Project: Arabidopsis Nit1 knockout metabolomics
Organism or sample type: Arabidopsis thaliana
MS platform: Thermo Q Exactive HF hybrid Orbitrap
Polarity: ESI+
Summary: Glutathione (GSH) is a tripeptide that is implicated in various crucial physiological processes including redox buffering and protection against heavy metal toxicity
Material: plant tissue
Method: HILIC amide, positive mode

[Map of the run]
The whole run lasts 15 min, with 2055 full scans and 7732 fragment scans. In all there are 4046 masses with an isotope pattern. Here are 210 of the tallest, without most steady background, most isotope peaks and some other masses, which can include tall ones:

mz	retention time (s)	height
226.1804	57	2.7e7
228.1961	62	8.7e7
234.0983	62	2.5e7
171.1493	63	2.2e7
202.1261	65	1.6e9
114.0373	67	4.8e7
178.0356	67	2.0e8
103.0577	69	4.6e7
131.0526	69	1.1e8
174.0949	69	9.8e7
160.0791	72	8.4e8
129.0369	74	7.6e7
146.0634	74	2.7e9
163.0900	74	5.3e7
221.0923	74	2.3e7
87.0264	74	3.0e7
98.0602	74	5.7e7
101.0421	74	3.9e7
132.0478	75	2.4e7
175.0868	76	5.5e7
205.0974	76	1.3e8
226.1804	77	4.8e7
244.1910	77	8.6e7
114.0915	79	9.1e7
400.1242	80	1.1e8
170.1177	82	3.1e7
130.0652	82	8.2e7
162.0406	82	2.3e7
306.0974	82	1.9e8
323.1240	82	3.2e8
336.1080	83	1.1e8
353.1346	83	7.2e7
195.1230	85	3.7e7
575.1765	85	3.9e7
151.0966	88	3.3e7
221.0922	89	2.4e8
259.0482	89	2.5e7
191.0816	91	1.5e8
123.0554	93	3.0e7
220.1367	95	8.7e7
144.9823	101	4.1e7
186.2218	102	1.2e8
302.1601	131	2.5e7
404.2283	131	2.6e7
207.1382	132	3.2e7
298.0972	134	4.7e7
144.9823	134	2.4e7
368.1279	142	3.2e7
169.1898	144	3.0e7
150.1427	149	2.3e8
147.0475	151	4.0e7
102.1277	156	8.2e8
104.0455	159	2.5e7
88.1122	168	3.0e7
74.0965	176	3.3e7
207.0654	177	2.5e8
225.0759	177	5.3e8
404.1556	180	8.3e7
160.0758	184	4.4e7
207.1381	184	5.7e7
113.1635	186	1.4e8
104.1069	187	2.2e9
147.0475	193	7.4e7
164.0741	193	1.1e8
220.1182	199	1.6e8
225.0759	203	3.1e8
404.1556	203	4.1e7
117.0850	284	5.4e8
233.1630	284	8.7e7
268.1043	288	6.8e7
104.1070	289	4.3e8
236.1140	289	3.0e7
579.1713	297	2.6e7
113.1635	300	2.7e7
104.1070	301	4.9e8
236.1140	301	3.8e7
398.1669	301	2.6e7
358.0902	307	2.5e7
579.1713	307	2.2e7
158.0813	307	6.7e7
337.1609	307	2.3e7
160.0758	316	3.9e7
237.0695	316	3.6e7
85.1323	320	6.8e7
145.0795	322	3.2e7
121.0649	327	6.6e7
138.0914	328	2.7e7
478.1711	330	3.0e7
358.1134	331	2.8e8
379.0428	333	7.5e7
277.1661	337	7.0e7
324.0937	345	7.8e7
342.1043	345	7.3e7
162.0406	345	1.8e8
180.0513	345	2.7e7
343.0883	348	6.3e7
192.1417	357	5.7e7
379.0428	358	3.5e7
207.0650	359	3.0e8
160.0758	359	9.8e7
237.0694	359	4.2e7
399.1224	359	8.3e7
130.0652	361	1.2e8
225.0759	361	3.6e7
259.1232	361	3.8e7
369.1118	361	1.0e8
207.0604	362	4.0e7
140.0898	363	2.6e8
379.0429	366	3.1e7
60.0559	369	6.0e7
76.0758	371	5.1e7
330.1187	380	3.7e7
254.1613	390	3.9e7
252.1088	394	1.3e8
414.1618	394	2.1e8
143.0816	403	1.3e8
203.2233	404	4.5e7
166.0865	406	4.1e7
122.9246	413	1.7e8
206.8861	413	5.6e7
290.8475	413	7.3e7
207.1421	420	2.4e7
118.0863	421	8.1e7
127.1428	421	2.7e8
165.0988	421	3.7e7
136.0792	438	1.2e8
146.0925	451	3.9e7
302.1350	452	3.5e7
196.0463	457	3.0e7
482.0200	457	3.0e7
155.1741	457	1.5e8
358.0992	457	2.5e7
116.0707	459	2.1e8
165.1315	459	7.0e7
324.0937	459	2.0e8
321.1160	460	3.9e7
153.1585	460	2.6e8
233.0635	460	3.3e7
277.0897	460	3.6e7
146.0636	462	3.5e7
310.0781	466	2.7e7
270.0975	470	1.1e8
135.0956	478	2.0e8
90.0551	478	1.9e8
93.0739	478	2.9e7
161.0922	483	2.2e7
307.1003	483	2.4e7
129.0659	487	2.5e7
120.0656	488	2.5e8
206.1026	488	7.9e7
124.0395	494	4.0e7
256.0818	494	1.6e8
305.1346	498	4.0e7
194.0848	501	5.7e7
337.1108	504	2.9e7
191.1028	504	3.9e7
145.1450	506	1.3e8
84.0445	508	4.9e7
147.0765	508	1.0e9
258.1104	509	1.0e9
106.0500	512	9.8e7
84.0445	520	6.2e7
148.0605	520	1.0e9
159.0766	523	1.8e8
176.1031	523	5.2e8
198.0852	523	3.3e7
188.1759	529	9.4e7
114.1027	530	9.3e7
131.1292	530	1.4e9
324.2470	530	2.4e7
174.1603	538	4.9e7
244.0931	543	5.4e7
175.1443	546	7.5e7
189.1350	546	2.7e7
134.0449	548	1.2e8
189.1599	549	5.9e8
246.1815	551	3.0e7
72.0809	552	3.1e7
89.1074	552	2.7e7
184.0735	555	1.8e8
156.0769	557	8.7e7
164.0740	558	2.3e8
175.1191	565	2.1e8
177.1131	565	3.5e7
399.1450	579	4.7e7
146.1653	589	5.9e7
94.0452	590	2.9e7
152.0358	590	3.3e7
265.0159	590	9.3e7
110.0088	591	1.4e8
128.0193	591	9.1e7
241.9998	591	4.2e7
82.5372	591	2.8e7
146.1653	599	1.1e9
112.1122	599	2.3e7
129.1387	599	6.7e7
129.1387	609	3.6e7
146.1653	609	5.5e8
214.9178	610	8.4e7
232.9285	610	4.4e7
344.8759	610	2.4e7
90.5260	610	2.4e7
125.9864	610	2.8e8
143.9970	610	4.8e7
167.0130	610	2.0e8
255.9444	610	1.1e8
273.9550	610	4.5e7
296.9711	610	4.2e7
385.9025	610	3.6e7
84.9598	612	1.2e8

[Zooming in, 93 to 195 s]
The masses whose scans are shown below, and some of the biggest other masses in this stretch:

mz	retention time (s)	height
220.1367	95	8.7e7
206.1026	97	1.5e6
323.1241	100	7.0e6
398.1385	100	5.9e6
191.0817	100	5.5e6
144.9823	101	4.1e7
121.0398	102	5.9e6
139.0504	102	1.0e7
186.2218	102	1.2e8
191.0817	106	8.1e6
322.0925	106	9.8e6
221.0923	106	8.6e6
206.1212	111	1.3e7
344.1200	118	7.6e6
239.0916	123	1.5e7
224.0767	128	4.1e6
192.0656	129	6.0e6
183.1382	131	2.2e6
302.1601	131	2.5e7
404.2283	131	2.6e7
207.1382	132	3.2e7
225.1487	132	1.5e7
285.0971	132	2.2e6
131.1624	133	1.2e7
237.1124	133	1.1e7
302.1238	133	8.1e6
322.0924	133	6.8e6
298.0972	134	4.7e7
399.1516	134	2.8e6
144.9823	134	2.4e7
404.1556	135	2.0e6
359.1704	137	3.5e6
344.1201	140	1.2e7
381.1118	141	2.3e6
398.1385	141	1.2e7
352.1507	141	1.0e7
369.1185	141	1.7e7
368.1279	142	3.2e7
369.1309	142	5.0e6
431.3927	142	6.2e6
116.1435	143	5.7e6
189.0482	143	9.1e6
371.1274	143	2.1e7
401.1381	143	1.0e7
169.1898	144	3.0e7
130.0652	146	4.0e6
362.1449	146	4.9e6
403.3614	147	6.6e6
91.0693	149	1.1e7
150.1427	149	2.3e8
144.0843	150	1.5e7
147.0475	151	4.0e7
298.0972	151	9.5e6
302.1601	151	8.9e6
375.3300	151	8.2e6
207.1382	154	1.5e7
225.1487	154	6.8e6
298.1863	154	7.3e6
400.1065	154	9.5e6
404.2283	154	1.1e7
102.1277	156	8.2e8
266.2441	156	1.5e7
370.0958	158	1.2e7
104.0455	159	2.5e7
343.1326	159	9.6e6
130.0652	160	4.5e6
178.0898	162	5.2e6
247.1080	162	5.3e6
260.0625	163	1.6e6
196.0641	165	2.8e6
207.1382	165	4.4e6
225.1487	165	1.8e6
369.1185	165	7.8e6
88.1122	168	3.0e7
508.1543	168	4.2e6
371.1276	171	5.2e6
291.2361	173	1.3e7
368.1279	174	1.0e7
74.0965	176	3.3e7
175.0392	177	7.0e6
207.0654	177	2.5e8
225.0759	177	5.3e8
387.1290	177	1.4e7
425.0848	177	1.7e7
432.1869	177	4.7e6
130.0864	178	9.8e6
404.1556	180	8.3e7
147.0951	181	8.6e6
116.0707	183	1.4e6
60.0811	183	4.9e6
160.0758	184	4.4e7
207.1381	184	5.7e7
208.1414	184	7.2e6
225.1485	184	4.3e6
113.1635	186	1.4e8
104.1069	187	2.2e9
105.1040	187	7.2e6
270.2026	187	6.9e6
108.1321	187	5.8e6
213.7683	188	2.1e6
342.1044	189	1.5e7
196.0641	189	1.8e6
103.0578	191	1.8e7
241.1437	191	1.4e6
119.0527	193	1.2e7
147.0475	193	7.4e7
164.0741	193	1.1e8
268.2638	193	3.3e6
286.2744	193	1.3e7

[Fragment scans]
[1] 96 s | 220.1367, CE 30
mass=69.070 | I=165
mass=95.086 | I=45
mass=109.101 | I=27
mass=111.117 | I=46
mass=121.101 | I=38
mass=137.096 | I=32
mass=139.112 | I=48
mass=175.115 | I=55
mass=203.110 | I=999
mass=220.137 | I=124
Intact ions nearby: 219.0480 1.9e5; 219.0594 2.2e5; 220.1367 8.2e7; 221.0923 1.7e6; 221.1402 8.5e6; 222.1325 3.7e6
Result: Composition C10H22NO2S+; not identified further. Confidence 0.94.
Annotated peaks:
69.070 C5H9+
95.086 C7H11+
111.117 C8H15+
139.112 C9H15O+
175.115 C9H19OS+ loss of CH3NO
203.110 C10H19O2S+ loss of NH3
220.137 precursor

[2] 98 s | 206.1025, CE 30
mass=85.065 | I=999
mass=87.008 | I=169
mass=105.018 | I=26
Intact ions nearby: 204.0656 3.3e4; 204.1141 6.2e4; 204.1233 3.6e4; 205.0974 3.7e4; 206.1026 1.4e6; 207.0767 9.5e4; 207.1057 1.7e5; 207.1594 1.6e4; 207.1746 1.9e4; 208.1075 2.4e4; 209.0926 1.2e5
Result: Ion C8H16NO5+, likely [M+NH4]+ of C8H12O5; structure open. Confidence 0.94.
Annotated peaks:
85.065 C5H9O+
87.008 C3H3O3+

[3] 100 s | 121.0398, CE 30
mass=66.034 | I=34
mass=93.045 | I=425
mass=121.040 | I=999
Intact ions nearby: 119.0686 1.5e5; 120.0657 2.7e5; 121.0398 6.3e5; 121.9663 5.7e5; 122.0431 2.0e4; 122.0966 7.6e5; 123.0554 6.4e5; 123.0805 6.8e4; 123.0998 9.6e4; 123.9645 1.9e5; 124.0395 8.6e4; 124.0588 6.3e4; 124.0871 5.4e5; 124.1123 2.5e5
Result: Composition C6H5N2O+; not identified further. Confidence 1.00.
Ranked candidates for C6H4N2O [M+H]+:
2-formylpyrrole-1-carbonitrile, N#Cn1cccc1C=O: 0.04
pyrrolo[1,2-a]imidazol-5-one, O=C1C=Cc2nccn21: 0.04
5-formyl-1H-pyrrole-2-carbonitrile, N#Cc1ccc(C=O)[nH]1: 0.04
none of these: 0.88
Annotated peaks:
66.034 C4H4N+ loss of C2HNO
93.045 C5H5N2+ loss of CO
121.040 precursor

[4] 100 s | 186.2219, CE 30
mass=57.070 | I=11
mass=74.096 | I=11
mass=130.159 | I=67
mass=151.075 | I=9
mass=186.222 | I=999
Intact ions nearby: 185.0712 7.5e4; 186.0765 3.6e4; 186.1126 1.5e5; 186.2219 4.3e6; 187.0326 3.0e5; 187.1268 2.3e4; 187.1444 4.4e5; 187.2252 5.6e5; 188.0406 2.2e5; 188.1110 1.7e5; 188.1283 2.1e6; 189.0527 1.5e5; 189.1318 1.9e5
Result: Composition C12H28N+; not identified further. Confidence 1.00. Likely class: Organonitrogen compounds.
Annotated peaks:
57.070 C4H9+
74.096 C4H12N+
130.159 C8H20N+ loss of C4H8
186.222 precursor

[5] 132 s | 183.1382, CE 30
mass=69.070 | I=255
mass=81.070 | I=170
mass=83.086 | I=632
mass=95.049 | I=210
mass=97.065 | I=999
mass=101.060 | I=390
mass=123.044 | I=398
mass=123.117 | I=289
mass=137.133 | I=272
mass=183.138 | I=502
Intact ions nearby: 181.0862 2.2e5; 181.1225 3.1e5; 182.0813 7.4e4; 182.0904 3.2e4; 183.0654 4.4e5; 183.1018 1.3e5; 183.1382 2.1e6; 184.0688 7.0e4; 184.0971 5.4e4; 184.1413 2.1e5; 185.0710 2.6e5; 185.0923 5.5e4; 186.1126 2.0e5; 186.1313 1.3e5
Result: Ion C11H19O2+, likely [M+H]+ of C11H18O2; structure open. Confidence 0.82.
Annotated peaks:
69.070 C5H9+
81.070 C6H9+
83.086 C6H11+
95.049 C6H7O+ loss of C5H12O
97.065 C6H9O+ loss of C5H10O
101.060 C5H9O2+ loss of C6H10
123.117 C9H15+ loss of C2H4O2
137.133 C10H17+ loss of CH2O2
183.138 precursor

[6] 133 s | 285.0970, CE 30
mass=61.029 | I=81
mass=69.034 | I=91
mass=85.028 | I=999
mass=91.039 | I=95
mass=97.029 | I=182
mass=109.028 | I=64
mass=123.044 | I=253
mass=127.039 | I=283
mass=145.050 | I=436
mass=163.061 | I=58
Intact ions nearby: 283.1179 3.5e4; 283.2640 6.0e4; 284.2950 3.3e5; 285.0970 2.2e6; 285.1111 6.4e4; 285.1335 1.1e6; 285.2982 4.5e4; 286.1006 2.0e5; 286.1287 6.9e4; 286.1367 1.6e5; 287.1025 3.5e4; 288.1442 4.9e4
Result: Tentatively Benzoyl-beta-D-glucoside, O=C(OC1OC(CO)C(O)C(O)C1O)c1ccccc1 or a related isomer (C13H16O7, [M+H]+). Confidence 0.64. Likely class: Organooxygen compounds.
Annotated peaks:
61.029 C2H5O2+
69.034 C4H5O+
85.028 C4H5O2+
91.039 C3H7O3+
97.029 C5H5O2+
109.028 C6H5O2+
123.044 C7H7O2+
127.039 C6H7O3+
145.050 C6H9O4+
163.061 C6H11O5+

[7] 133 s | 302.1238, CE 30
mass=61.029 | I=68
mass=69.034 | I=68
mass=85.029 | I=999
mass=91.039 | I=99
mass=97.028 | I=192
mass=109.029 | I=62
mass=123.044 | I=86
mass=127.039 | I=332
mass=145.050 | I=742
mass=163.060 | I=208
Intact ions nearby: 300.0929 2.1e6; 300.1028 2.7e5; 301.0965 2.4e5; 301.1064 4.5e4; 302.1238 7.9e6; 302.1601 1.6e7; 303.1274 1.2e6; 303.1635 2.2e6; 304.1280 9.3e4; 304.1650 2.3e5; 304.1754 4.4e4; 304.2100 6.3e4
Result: Appears at about the same time as scan 6, and the two masses fit one molecule, C13H16O7, as [M+H]+ there and [M+NH4]+ here. Likely Benzoyl-beta-D-glucoside, O=C(OC1OC(CO)C(O)C(O)C1O)c1ccccc1 or a close isomer (C13H16O7, [M+NH4]+). Confidence 0.70. Likely class: Organooxygen compounds. The spectrum may be mixed.
Annotated peaks:
61.029 C2H5O2+
69.034 C4H5O+
85.029 C4H5O2+
91.039 C3H7O3+
97.028 C5H5O2+
109.029 C6H5O2+
123.044 C7H7O2+
127.039 C6H7O3+
145.050 C6H9O4+
163.060 C6H11O5+

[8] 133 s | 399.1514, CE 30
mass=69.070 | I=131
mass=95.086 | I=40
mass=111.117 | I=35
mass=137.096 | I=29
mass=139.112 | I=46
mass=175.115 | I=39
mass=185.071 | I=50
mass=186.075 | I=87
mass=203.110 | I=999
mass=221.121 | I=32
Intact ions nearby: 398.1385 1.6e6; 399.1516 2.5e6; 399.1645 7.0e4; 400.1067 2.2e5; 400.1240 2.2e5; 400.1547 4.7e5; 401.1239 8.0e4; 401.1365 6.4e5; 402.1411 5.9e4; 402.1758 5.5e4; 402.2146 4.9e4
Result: Tentative composition C16H31O7S2+. Confidence 0.51.
Annotated peaks:
69.070 C5H9+
139.112 C9H15O+
203.110 C10H19O2S+

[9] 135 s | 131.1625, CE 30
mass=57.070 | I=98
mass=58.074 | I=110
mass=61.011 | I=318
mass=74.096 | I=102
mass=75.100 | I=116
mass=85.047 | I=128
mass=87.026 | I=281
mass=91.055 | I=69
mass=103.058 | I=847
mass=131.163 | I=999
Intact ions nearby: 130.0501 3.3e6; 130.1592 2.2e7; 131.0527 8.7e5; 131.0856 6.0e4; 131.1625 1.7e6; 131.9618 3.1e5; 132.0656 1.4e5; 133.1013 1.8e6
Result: Composition C8H20N+; not identified further. The selected precursor is its M+1 isotope peak.

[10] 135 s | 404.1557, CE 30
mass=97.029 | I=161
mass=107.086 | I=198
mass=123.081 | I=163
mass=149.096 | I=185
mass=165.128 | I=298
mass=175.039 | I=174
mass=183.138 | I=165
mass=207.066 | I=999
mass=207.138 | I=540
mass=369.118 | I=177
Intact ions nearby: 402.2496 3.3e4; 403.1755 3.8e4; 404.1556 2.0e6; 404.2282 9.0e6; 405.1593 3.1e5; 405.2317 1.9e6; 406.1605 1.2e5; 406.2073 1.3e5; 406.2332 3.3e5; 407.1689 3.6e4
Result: Tentatively Sinapoylhexoside, COc1cc(C=CC(=O)OC2OC(CO)C(O)C(O)C2O)cc(OC)c1O or a related isomer (C17H22O10, [M+NH4]+). Confidence 0.54. The spectrum may be mixed.
Annotated peaks:
97.029 C5H5O2+
107.086 C8H11+
123.081 C8H11O+
149.096 C10H13O+
165.128 C11H17O+
175.039 C10H7O3+
183.138 C11H19O2+
207.066 C11H11O4+
207.138 C13H19O2+
369.118 C17H21O9+ loss of H2O + NH3

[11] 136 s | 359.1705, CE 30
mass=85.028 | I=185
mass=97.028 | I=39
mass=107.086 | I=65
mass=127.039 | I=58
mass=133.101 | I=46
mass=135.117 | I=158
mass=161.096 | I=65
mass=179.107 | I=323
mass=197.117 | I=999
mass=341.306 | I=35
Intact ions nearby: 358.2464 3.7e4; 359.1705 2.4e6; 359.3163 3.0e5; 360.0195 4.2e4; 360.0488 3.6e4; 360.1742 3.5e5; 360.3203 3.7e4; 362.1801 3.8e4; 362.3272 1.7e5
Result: Tentatively CC1(C)CC(OC2OC(CO)C(O)C(O)C2O)CC2(C)OC(=O)C=C12 or a related isomer (C17H26O8, [M+H]+). Confidence 0.62. Likely class: Organooxygen compounds.
Annotated peaks:
85.028 C4H5O2+
107.086 C8H11+
127.039 C6H7O3+
133.101 C10H13+
135.117 C10H15+
161.096 C11H13O+
179.107 C11H15O2+
197.117 C11H17O3+

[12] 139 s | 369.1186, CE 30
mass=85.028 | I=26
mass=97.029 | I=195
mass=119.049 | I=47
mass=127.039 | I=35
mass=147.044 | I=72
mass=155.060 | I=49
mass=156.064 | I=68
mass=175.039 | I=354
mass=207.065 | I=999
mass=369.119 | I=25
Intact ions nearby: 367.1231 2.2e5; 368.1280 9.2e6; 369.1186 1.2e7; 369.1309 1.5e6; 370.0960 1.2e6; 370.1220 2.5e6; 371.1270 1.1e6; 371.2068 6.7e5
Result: Tentatively Sinapoylhexoside, COc1cc(C=CC(=O)OC2OC(CO)C(O)C(O)C2O)cc(OC)c1O or a related isomer (C17H22O10, [M+H-H2O]+). Confidence 0.62. Likely class: Cinnamic acids and derivatives.
Ranked candidates for C17H22O10 [M+H-H2O]+:
Sinapoylhexoside, COc1cc(C=CC(=O)OC2OC(CO)C(O)C(O)C2O)cc(OC)c1O: 0.22
COc1cc(C=CC(=O)OC2C(O)C(O)OC(CO)C2O)cc(OC)c1O: 0.07
COc1cc(C=CC(=O)OCC(O)C(O)C(O)C(O)C=O)cc(OC)c1O: 0.04
none of these: 0.67
Annotated peaks:
97.029 C5H5O2+
119.049 C8H7O+
147.044 C9H7O2+
175.039 C10H7O3+
207.065 C11H11O4+
369.119 precursor

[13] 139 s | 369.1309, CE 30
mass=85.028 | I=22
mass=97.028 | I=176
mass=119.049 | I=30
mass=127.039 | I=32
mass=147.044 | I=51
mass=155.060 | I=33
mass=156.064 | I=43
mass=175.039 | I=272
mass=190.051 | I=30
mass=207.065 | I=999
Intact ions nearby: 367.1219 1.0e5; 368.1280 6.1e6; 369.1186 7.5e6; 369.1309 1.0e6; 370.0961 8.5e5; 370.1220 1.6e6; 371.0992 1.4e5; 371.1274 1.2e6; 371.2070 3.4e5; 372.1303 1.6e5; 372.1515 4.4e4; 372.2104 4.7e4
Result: Ion C16H22N3O5S+, likely [M+NH4]+ of C16H18N2O5S; structure open. The selected precursor is its M+1 isotope peak. Confidence 0.88. The spectrum may be mixed.

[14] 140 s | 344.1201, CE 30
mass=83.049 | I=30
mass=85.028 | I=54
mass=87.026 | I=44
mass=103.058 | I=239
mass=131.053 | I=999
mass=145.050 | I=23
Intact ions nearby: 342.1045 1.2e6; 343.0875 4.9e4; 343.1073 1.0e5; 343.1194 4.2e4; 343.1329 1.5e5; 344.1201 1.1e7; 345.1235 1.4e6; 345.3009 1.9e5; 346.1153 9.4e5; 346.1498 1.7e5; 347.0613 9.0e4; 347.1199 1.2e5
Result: Ion C12H26NO6S2+, likely [M+NH4]+ of C12H22O6S2; structure open. Confidence 0.89.
Ranked candidates for C12H22O6S2 [M+NH4]+:
CSCCCCC(=O)SC1OC(CO)C(O)C(O)C1O (in silico): 0.21
none of these: 0.79
Annotated peaks:
85.028 C4H5O2+
87.026 C4H7S+
103.058 C5H11S+
131.053 C6H11OS+

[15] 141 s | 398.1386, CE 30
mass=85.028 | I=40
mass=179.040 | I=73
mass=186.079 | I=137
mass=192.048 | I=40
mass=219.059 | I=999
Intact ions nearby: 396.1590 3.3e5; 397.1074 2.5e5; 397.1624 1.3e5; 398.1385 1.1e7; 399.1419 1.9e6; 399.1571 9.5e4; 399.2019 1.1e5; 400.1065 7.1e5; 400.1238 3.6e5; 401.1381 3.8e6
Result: Ion C17H24N3O6S+, likely [M+NH4]+ of C17H20N2O6S; structure open. Confidence 0.89.
Annotated peaks:
85.028 C4H5O2+
186.079 C11H10N2O+•
192.048 C10H10NOS+
219.059 C11H11N2OS+

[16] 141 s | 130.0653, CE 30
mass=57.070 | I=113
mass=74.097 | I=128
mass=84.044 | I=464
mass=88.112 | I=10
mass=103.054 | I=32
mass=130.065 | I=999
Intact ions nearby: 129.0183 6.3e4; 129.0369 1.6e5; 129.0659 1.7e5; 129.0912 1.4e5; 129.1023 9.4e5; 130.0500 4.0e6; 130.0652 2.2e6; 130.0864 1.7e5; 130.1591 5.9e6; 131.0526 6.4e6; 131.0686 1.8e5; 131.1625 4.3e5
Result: Tentative composition C9H8N+. The spectrum may be mixed.

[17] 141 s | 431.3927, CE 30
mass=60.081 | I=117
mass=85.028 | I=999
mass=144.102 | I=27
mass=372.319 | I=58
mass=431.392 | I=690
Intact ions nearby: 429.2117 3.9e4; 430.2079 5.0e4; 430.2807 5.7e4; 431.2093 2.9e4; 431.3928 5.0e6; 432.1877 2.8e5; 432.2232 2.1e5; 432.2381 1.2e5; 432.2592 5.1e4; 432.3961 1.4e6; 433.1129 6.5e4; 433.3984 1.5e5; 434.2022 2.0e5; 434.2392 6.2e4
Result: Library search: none. No formula scored well. Fragments with one fitting formula: 85.028 C4H5O2+, 60.081 C3H10N+. Commonly read as 85.028 (the acylcarnitine marker), though other structures fit.

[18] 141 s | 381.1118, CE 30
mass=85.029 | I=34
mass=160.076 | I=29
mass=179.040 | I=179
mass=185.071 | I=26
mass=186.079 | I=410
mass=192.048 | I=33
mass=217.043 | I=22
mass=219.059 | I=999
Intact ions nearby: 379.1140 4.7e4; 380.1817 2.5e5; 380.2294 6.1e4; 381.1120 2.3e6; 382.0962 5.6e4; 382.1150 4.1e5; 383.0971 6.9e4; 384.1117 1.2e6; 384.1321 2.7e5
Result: Appears at about the same time as scan 15, and the two masses fit one molecule, C17H20N2O6S, as [M+NH4]+ there and [M+H]+ here. The ion is then C17H21N2O6S+.
Annotated peaks:
179.040 C9H9NOS+•
186.079 C11H10N2O+•
219.059 C11H11N2OS+

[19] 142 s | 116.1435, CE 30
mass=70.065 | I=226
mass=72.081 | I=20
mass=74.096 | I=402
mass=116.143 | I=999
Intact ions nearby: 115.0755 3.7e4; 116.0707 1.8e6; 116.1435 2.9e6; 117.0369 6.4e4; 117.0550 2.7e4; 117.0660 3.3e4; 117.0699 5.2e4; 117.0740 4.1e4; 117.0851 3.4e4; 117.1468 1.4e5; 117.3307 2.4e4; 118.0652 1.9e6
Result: Ion C7H18N+, likely [M+H]+ of C7H17N; structure open. Confidence 0.83. Likely class: Organonitrogen compounds.
Annotated peaks:
72.081 C4H10N+ loss of C3H8
74.096 C4H12N+ loss of C3H6
116.143 precursor

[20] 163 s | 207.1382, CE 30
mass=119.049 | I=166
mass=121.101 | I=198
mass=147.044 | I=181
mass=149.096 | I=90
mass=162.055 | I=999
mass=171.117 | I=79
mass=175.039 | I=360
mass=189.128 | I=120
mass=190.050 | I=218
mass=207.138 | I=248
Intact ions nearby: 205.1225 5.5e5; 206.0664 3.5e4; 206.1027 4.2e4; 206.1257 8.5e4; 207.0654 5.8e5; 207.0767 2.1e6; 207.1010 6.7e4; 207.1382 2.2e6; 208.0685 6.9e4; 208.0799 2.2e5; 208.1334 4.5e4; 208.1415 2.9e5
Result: Composition C13H19O2+; not identified further. Some main peaks are unassigned, so the spectrum may be mixed. The spectrum may be mixed.

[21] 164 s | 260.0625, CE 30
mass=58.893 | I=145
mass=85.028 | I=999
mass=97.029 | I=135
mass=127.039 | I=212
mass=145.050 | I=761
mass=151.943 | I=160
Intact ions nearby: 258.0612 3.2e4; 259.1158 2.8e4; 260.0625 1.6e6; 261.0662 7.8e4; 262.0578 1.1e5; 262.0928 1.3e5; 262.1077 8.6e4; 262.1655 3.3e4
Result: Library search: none. Tentative formulas, best first: C7H18NO5S2+ 0.49. Fragments with one fitting formula: 127.039 C6H7O3+, 97.029 C5H5O2+, 85.028 C4H5O2+.

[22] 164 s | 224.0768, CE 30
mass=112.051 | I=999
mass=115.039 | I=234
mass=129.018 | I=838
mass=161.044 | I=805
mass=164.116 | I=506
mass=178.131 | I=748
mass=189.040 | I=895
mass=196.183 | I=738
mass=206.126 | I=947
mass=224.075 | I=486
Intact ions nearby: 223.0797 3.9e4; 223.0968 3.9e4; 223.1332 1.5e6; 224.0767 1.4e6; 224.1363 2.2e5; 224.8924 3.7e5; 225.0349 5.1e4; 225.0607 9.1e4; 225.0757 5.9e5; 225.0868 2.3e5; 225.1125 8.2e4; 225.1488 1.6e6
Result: Composition C7H14NO7+; not identified further. This scan alone may not settle the call.

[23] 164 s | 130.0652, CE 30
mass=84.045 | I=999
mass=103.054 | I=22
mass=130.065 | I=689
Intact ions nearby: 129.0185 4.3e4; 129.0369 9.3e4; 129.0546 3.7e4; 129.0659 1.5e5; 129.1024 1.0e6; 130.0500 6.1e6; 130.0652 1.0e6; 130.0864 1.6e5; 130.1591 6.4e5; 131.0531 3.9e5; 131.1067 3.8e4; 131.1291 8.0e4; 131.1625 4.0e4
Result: Tentative composition C9H8N+. This scan alone may not settle the call. Some main peaks are unassigned, so the spectrum may be mixed. The spectrum may be mixed.

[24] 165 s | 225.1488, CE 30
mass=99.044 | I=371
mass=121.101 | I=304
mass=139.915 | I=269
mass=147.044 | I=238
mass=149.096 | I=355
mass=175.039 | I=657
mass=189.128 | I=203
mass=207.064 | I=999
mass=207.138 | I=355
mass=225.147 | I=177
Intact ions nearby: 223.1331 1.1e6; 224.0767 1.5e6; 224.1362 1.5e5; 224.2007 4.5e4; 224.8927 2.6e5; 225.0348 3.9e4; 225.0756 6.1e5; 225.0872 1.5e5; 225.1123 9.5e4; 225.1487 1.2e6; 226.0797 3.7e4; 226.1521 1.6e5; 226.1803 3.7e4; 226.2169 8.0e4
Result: Composition C13H21O3+; not identified further. Some main peaks are unassigned, so the spectrum may be mixed. The spectrum may be mixed.

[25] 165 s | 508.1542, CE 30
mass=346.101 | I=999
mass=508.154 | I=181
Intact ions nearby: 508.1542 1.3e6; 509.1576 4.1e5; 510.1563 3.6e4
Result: Tentative composition C26H26N3O6S+. Confidence 0.66.
Annotated peaks:
346.101 C20H16N3OS+
508.154 precursor

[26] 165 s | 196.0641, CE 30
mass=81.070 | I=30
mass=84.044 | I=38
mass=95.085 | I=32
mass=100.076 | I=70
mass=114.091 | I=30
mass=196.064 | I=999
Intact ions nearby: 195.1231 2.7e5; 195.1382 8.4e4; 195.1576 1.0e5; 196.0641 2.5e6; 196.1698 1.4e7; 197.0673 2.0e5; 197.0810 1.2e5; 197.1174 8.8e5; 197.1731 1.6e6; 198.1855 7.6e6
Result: [M+H]+ of C6H13NO4S, probably MES, O=S(=O)(O)CCN1CCOCC1. Confidence 0.74. The spectrum may be mixed.
Ranked candidates for C6H13NO4S [M+H]+:
MES, O=S(=O)(O)CCN1CCOCC1: 0.74
none of these: 0.26
Annotated peaks:
81.070 C6H9+
84.044 C4H6NO+
100.076 C5H10NO+ methylene-morpholinium
114.091 C6H12NO+ from *CCN1CCOCC1
196.064 precursor

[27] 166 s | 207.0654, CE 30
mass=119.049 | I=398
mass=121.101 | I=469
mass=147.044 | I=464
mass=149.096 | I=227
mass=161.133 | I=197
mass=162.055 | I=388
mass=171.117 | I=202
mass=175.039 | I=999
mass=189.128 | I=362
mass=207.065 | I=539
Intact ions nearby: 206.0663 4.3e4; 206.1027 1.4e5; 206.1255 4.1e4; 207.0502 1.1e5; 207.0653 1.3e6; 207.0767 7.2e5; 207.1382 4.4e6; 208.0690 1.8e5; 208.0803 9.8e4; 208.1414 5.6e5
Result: [M+H-H2O]+ of C11H12O5, probably Sinapic acid, COc1cc(C=CC(=O)O)cc(OC)c1O. Confidence 0.76. Likely class: Cinnamic acids and derivatives. The spectrum may be mixed.
Ranked candidates for C11H12O5 [M+H-H2O]+:
Sinapic acid, COc1cc(C=CC(=O)O)cc(OC)c1O: 0.76
none of these: 0.24
Annotated peaks:
119.049 C8H7O+ loss of C3H4O3
147.044 C9H7O2+ coumaroyl acylium
175.039 C10H7O3+ loss of CH4O
207.065 precursor

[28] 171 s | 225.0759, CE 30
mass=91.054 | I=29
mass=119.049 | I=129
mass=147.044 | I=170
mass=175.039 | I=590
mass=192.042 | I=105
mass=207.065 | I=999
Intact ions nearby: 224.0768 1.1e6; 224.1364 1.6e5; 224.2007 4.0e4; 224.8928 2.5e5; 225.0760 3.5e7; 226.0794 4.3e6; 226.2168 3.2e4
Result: Appears at about the same time as scan 27, and together they fit one molecule, C11H12O5, as [M+H-H2O]+ there and [M+H]+ here. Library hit: Sinapic acid; C11H12O5; [M+H]+; COc1cc(C=CC(=O)O)cc(OC)c1O. Compound class: Cinnamic acids and derivatives.
Annotated peaks:
91.054 C7H7+ benzyl/tropylium
119.049 C8H7O+
147.044 C9H7O2+ coumaroyl acylium
175.039 C10H7O3+
192.042 C10H8O4+•
207.065 C11H11O4+ loss of H2O

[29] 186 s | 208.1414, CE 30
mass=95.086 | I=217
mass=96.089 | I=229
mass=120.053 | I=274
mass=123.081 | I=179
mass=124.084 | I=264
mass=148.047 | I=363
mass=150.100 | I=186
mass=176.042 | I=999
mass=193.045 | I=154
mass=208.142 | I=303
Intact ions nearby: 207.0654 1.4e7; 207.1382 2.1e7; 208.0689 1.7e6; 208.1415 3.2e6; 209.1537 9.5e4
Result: Composition C13H19O2+; not identified further. The selected precursor is its M+1 isotope peak.

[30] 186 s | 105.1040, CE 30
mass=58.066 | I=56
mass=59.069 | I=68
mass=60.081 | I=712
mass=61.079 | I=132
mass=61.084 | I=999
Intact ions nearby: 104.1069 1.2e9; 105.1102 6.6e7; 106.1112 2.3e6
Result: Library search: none. No formula scored well. Fragments with one fitting formula: 60.081 C3H10N+, 58.066 C3H8N+. The spectrum may be mixed.

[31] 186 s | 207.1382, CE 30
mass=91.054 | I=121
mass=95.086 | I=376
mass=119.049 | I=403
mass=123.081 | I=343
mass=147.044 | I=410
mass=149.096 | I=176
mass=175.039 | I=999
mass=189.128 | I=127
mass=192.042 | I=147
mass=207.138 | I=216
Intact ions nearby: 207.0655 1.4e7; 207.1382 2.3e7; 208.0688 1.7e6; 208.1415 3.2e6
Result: Composition C13H19O2+; not identified further. Confidence 0.92.
Annotated peaks:
91.054 C7H7+
95.086 C7H11+
119.049 C8H7O+ loss of C5H12O
123.081 C8H11O+ loss of C5H8O
149.096 C10H13O+ loss of C3H6O
189.128 C13H17O+ loss of H2O
207.138 precursor

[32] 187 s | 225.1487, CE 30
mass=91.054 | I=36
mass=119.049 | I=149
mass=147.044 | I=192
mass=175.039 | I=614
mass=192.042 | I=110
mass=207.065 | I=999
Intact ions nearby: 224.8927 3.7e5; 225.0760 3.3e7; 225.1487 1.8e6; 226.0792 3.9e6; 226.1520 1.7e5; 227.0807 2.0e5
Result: Composition C13H21O3+; not identified further. This scan alone may not settle the call. Some main peaks are unassigned, so the spectrum may be mixed. The spectrum may be mixed.

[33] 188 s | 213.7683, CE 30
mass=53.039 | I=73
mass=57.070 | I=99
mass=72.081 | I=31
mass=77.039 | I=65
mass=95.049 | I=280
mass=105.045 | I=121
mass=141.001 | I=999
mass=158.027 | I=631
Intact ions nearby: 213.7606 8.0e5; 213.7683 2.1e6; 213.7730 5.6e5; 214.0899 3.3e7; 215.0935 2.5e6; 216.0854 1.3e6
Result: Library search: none. No formula scored well. The spectrum may be mixed.

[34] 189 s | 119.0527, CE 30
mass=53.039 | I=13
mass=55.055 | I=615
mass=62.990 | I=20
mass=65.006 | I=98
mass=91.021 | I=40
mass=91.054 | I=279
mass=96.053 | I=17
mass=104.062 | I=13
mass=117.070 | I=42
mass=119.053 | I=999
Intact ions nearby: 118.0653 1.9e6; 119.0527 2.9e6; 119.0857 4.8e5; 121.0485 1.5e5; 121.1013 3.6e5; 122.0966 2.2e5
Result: Ion C5H11OS+, likely [M+H]+ of C5H10OS; structure open. Confidence 0.76.
Annotated peaks:
55.055 C4H7+ loss of CH4OS
65.006 CH5OS+ loss of C4H6
91.021 C3H7OS+ loss of C2H4
119.053 precursor

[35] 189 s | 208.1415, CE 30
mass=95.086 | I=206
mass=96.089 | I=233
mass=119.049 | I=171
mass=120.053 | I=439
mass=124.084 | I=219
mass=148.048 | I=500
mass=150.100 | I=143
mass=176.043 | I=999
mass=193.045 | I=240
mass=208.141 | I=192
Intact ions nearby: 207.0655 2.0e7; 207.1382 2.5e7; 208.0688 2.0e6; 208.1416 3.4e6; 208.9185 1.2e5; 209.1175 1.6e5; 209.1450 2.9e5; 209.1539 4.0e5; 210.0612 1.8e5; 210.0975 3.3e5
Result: Composition C13H19O2+; not identified further. The selected precursor is its M+1 isotope peak.

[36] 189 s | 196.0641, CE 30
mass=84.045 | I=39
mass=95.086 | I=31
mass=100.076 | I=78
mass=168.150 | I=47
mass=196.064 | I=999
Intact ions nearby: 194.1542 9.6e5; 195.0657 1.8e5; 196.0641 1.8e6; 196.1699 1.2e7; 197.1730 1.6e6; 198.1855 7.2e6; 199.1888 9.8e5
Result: [M+H]+ of C6H13NO4S, probably MES, O=S(=O)(O)CCN1CCOCC1. Confidence 0.71. The spectrum may be mixed.
Ranked candidates for C6H13NO4S [M+H]+:
MES, O=S(=O)(O)CCN1CCOCC1: 0.71
none of these: 0.29
Annotated peaks:
84.045 C4H6NO+
100.076 C5H10NO+ methylene-morpholinium
196.064 precursor

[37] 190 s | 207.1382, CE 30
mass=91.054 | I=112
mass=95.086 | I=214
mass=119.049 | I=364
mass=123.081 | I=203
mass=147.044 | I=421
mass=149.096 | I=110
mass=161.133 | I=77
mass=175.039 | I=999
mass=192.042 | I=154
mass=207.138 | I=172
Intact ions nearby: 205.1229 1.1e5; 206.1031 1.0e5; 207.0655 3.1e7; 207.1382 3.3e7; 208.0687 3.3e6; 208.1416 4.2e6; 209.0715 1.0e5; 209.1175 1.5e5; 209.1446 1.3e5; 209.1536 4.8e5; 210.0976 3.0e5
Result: Composition C13H19O2+; not identified further.

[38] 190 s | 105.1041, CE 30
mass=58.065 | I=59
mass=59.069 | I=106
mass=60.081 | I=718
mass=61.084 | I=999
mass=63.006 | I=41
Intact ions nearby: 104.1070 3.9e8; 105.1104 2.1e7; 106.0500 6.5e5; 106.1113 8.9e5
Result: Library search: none. No formula scored well. Fragments with one fitting formula: 60.081 C3H10N+, 58.065 C3H8N+. The spectrum may be mixed.

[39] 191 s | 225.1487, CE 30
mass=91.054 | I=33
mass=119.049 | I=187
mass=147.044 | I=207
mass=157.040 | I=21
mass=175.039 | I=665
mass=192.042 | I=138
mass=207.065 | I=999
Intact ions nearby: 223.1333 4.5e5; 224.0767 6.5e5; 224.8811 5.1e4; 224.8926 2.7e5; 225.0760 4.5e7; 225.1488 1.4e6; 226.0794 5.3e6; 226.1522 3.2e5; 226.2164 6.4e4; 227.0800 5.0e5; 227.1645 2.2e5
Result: Composition C13H21O3+; not identified further. This scan alone may not settle the call. Some main peaks are unassigned, so the spectrum may be mixed. The spectrum may be mixed.

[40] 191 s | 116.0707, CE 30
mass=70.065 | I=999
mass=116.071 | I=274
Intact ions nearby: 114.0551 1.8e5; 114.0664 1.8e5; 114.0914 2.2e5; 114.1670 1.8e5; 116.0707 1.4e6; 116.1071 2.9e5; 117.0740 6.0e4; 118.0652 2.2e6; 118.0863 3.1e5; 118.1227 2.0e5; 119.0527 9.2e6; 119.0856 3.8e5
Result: Ion C5H10NO2+, likely [M+H]+ of C5H9NO2; structure open. Confidence 0.78. Likely class: Carboxylic acids and derivatives.
Ranked candidates for C5H9NO2 [M+H]+:
Proline, O=C(O)C1CCCN1: 0.36
none of these: 0.64
Annotated peaks:
70.065 C4H8N+ loss of CH2O2
116.071 precursor

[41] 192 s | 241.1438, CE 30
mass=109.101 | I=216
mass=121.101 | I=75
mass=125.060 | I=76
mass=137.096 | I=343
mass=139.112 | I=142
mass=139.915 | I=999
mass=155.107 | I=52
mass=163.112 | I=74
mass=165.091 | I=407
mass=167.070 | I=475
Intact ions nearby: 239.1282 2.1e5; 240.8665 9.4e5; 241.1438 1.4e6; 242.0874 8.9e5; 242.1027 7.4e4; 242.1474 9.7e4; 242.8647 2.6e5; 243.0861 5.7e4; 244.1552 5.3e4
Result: Ion C13H21O4+, likely [M+H]+ of C13H20O4; structure open. Confidence 0.93.
Annotated peaks:
109.101 C8H13+
121.101 C9H13+
125.060 C7H9O2+
137.096 C9H13O+
139.112 C9H15O+
155.107 C9H15O2+ loss of C4H6O2
163.112 C11H15O+ loss of C2H6O3
165.091 C10H13O2+ loss of C3H8O2
167.070 C9H11O3+ loss of C4H10O

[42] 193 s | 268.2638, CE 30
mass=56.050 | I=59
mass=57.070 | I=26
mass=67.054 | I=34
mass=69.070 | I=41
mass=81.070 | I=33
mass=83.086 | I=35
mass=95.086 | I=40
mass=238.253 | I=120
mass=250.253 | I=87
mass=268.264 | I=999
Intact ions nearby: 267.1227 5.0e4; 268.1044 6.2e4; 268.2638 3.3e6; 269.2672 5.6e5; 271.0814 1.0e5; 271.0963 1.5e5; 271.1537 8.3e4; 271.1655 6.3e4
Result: Composition C17H34NO+; not identified further. Confidence 1.00.
Annotated peaks:
56.050 C3H6N+
57.070 C4H9+
67.054 C5H7+
69.070 C5H9+
81.070 C6H9+
83.086 C6H11+
95.086 C7H11+
238.253 C16H32N+ loss of CH2O
250.253 C17H32N+ loss of H2O
268.264 precursor

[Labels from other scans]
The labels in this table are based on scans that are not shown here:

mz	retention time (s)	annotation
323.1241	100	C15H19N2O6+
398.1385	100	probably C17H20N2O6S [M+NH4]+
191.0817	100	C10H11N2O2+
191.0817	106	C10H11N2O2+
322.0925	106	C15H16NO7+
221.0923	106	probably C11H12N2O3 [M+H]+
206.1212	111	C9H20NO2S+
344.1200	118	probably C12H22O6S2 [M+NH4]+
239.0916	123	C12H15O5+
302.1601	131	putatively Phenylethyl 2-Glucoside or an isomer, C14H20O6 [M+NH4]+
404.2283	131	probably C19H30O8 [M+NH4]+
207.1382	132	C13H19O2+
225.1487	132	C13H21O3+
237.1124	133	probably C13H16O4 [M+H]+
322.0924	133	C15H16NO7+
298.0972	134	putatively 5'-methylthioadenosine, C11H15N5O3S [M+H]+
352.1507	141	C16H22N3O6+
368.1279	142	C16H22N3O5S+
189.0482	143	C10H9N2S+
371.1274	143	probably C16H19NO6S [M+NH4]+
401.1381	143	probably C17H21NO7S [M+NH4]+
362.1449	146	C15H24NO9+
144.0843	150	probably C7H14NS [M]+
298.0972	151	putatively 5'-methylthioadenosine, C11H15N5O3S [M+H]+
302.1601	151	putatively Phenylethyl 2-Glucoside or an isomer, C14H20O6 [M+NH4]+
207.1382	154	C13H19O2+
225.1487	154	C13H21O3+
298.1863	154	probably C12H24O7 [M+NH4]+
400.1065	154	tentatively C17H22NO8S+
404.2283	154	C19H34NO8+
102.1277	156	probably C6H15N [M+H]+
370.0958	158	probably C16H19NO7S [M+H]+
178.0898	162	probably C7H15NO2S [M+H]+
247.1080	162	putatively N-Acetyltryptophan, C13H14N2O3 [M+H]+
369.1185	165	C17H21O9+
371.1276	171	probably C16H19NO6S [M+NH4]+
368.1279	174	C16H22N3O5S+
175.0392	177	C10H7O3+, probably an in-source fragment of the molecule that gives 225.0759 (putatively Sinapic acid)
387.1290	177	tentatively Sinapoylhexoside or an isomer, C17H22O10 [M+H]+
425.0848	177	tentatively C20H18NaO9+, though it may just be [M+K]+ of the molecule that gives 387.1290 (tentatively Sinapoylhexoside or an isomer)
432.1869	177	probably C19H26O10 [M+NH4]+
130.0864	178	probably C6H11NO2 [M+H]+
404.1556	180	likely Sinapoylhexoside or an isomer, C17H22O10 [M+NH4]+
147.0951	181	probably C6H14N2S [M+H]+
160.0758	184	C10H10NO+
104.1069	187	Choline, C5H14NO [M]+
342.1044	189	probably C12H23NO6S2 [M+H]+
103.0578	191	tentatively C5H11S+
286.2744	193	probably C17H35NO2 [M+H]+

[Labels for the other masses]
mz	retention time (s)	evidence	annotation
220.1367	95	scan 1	C10H22NO2S+
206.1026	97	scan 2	probably C8H12O5 [M+NH4]+
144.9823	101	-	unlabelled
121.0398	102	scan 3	C6H5N2O+
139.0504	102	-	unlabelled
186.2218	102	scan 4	C12H28N+
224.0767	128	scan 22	probably C7H14NO7+
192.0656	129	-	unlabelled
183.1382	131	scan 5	probably C11H18O2 [M+H]+
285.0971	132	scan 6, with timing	probably [M+H]+ of the molecule that gives 302.1238 (likely Benzoyl-beta-D-glucoside or an isomer)
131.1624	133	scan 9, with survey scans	probably an isotope peak of 130.1591
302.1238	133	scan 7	likely Benzoyl-beta-D-glucoside or an isomer, C13H16O7 [M+NH4]+ (the spectrum may be mixed)
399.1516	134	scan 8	tentatively C16H31O7S2+
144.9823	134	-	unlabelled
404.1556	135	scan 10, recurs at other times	tentatively Sinapoylhexoside or an isomer, C17H22O10 [M+NH4]+ (the spectrum may be mixed) (perhaps background, or a peak's tail)
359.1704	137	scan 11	tentatively CC1(C)CC(OC2OC(CO)C(O)C(O)C2O)CC2(C)OC(=O)C=C12 or an isomer, C17H26O8 [M+H]+
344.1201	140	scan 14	probably C12H22O6S2 [M+NH4]+
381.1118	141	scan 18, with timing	probably [M+H]+ of the molecule that gives 398.1385 (C17H20N2O6S)
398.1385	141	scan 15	probably C17H20N2O6S [M+NH4]+
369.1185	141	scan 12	tentatively Sinapoylhexoside or an isomer, C17H22O10 [M+H-H2O]+
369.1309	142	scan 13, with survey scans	probably an isotope peak of 368.1279
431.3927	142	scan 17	unlabelled
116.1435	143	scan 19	probably C7H17N [M+H]+
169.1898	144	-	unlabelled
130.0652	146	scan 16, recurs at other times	tentatively C9H8N+ (the spectrum may be mixed) (perhaps background, or a peak's tail)
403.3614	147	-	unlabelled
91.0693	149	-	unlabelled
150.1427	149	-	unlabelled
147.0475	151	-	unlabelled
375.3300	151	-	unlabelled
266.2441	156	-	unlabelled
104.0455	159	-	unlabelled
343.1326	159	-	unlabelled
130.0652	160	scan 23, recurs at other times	tentatively C9H8N+ (the spectrum may be mixed) (perhaps background, or a peak's tail)
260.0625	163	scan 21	unlabelled
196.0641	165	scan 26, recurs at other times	likely MES, C6H13NO4S [M+H]+ (the spectrum may be mixed), usually a lab contaminant (perhaps background, or a peak's tail)
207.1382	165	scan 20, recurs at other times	probably C13H19O2+ (the spectrum may be mixed) (perhaps background, or a peak's tail)
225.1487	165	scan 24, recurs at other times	probably C13H21O3+ (the spectrum may be mixed) (perhaps background, or a peak's tail)
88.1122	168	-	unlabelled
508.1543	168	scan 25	tentatively C26H26N3O6S+
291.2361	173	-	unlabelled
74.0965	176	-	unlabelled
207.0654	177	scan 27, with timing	probably [M+H-H2O]+ of the molecule that gives 225.0759 (putatively Sinapic acid)
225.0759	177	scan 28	putatively Sinapic acid, C11H12O5 [M+H]+
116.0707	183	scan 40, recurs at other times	probably C5H9NO2 [M+H]+ (perhaps background, or a peak's tail)
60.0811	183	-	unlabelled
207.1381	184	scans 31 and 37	C13H19O2+
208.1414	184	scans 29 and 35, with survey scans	probably an isotope peak of 207.1381
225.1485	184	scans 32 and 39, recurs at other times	probably C13H21O3+ (the spectrum may be mixed) (perhaps background, or a peak's tail)
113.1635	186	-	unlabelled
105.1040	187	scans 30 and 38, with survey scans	probably an isotope peak of 104.1069
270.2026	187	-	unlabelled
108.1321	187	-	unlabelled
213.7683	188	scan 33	unlabelled
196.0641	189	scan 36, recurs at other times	likely MES, C6H13NO4S [M+H]+ (the spectrum may be mixed), usually a lab contaminant (perhaps background, or a peak's tail)
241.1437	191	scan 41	probably C13H20O4 [M+H]+
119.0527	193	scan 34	probably C5H10OS [M+H]+
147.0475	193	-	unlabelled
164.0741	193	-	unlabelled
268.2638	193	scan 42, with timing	probably [M+H-H2O]+ of the molecule that gives 286.2744 (C17H35NO2)

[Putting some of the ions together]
- At 133 s, 2 masses probably come from one molecule, likely Benzoyl-beta-D-glucoside or an isomer (C13H16O7): 302.1238 [M+NH4]+ and 285.0971 [M+H]+.
- At 141 s, 2 masses probably come from one molecule, C17H20N2O6S: 398.1385 [M+NH4]+ and 381.1118 [M+H]+.
- At 177 s, 3 masses probably come from one molecule, putatively Sinapic acid (C11H12O5): 225.0759 [M+H]+, 207.0654 [M+H-H2O]+ and 175.0392 fragment.
- At 193 s, 2 masses probably come from one molecule, C17H35NO2: 286.2744 [M+H]+ and 268.2638 [M+H-H2O]+.